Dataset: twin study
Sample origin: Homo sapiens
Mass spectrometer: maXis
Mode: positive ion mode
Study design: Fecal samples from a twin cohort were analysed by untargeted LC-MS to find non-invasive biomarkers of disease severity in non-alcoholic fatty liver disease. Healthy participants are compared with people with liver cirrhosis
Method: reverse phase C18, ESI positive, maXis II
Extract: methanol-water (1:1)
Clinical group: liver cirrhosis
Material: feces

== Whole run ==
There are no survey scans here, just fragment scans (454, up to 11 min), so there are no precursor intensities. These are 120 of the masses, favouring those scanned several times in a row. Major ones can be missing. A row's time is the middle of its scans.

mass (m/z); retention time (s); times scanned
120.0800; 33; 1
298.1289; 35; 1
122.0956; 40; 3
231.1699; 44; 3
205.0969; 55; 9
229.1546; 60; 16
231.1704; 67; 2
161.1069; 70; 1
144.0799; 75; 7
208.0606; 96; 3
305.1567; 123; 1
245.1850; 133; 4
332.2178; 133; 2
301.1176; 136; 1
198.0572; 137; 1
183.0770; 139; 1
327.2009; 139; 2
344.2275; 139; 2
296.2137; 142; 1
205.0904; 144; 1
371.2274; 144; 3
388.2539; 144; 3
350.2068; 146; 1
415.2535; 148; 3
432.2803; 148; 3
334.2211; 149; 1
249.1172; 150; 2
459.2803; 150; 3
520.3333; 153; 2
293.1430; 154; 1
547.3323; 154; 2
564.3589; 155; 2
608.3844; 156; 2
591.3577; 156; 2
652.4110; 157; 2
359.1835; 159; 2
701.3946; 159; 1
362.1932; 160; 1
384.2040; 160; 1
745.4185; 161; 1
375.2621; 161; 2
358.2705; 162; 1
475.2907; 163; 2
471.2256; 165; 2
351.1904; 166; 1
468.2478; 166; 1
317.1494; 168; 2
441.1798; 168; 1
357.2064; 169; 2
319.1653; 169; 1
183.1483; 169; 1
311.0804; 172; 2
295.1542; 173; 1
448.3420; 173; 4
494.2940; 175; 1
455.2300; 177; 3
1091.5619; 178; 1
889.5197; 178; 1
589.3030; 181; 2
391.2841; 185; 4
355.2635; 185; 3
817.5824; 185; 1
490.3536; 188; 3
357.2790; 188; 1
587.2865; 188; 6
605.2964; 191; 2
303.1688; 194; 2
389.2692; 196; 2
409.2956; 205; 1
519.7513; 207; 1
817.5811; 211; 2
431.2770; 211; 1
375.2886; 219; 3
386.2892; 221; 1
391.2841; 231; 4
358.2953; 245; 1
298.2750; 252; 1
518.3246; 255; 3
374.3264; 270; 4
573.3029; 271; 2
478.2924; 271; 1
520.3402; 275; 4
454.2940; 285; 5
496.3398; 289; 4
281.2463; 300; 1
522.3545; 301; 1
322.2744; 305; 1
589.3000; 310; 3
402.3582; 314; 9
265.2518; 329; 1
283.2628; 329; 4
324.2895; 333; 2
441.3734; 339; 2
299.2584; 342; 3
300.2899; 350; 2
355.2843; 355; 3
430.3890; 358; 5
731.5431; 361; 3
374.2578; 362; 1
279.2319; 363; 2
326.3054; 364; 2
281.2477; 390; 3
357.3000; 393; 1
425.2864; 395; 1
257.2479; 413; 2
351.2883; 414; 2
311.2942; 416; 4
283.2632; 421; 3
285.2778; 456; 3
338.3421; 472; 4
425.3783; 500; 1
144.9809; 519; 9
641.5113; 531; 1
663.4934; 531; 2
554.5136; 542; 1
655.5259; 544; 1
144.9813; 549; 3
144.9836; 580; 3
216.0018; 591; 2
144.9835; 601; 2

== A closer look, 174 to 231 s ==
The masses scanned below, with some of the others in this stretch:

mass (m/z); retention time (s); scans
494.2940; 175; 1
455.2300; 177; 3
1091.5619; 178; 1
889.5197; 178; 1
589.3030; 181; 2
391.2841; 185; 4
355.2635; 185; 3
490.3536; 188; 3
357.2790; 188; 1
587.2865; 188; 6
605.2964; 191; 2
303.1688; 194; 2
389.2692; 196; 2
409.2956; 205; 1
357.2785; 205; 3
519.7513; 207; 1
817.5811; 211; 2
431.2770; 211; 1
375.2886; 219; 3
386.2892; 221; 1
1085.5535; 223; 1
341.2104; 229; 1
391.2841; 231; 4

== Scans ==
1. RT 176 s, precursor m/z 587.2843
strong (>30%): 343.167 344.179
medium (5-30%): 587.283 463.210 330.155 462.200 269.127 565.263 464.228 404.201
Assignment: Ion C33H39N4O6+, likely [M+H]+ of C33H38N4O6; structure open. Class: Tetrapyrroles and derivatives. A better scan would help confirm this.
Peak formulas, by exact mass: 269.127 C16H17N2O2+; 330.155 C18H22N2O4+•; 343.167 C24H23O2+; 344.179 C15H26N3O6+; 404.201 C20H28N4O5+•; 462.200 C26H28N3O5+; 463.210 C28H31O6+; 464.228 C27H32N2O5+•; 587.283 C33H39N4O6+ (precursor)
Chance of each structure for C33H38N4O6 [M+H]+: C=CC1=C(C)C(Cc2[nH]c(C=c3[nH]c(=CC4=NC(=O)C(C)C4=CC)c(C)c3CCC(=O)O)c(CCC(=O)O)c2C)NC1=O: 18%; other: 82%

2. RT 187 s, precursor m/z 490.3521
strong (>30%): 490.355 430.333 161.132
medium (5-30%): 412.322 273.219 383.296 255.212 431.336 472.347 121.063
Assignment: Small ions: 161.132 C12H17+.

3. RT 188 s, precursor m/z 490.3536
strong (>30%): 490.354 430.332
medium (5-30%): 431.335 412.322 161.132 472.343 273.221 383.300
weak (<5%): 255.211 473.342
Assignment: Precursor loses H2O to 472.343, C2H4O2 to 430.332. Small ions: 161.132 C12H17+.

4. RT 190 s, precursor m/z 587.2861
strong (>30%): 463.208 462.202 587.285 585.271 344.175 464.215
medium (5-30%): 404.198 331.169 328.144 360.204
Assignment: Ion C33H39N4O6+, likely [M+H]+ of C33H38N4O6; structure open. Class: Tetrapyrroles and derivatives.
Peak formulas, by exact mass: 331.169 C23H23O2+; 360.204 C23H26N3O+; 404.198 C29H26NO+; 463.208 C28H31O6+; 464.215 C26H30N3O5+; 587.285 C33H39N4O6+ (precursor)

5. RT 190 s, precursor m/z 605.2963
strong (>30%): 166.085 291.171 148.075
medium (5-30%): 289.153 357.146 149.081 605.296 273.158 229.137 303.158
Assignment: Ion C33H41N4O7+, likely [M+H]+ of C33H40N4O7; structure open. Class: Tetrapyrroles and derivatives.
Peak formulas, by exact mass: 148.075 C9H10NO+; 166.085 C9H12NO2+; 273.158 C16H21N2O2+; 289.153 C16H21N2O3+; 357.146 C24H21O3+; 605.296 C33H41N4O7+ (precursor)

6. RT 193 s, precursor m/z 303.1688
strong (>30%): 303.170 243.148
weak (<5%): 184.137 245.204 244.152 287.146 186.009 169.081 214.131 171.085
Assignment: Ion C17H23N2O3+, likely [M+H]+ of C17H22N2O3; structure open. A better scan would help confirm this.
Peak formulas, by exact mass: 243.148 C15H19N2O+; 303.170 C17H23N2O3+ (precursor)

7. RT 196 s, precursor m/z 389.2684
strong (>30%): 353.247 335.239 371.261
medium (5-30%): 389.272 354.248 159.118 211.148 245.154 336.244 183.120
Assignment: Ion formula C24H37O4+; adduct and structure open. A better scan would help confirm this.

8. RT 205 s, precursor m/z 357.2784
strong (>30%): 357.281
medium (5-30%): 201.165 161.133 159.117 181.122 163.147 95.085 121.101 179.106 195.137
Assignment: Small ions: 163.147 C12H19+, 159.117 C12H15+, 121.101 C9H13+, 95.085 C7H11+.

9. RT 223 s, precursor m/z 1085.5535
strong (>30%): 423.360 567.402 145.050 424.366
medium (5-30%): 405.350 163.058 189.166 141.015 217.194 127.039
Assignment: [M+H]+ of C54H84O22; a weak lead is CC1=C(O)C(=O)CC(OC2CC(C)(C)CC3C4=CCC5C6(C)CCC(OC7OC(C(=O)O)C(O)C(O)C7OC7OC(CO)C(O)C(O)C7OC7OC(CO)C(O)C(O)C7O)C(C)(CO)C6CCC5(C)C4(C)CCC23C)O1 or something close to it. Class: Prenol lipids.
Peak formulas, by exact mass: 145.050 C6H9O4+; 163.058 C6H11O5+; 217.194 C16H25+; 405.350 C30H45+; 423.360 C30H47O+

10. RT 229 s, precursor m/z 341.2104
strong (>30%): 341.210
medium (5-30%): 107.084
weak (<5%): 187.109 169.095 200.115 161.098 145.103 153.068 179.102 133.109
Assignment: Ion formula probably C22H29O3+.

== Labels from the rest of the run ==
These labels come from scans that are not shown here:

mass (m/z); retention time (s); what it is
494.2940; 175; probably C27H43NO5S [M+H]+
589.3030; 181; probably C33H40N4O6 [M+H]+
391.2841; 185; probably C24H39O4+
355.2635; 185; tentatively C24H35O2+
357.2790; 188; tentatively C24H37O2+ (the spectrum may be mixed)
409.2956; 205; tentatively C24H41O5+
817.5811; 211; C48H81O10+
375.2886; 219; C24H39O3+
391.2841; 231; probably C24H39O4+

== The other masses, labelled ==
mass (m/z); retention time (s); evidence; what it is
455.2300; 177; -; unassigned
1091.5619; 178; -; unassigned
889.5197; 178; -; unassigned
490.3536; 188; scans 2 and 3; unassigned
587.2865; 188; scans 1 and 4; probably C33H38N4O6 [M+H]+
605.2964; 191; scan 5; probably C33H40N4O7 [M+H]+
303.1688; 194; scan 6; probably C17H22N2O3 [M+H]+
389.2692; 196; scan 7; probably C24H37O4+
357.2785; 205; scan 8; unassigned
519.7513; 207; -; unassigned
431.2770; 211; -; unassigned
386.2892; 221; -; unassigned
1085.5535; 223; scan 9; tentatively CC1=C(O)C(=O)CC(OC2CC(C)(C)CC3C4=CCC5C6(C)CCC(OC7OC(C(=O)O)C(O)C(O)C7OC7OC(CO)C(O)C(O)C7OC7OC(CO)C(O)C(O)C7O)C(C)(CO)C6CCC5(C)C4(C)CCC23C)O1 or an isomer, C54H84O22 [M+H]+
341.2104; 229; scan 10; tentatively C22H29O3+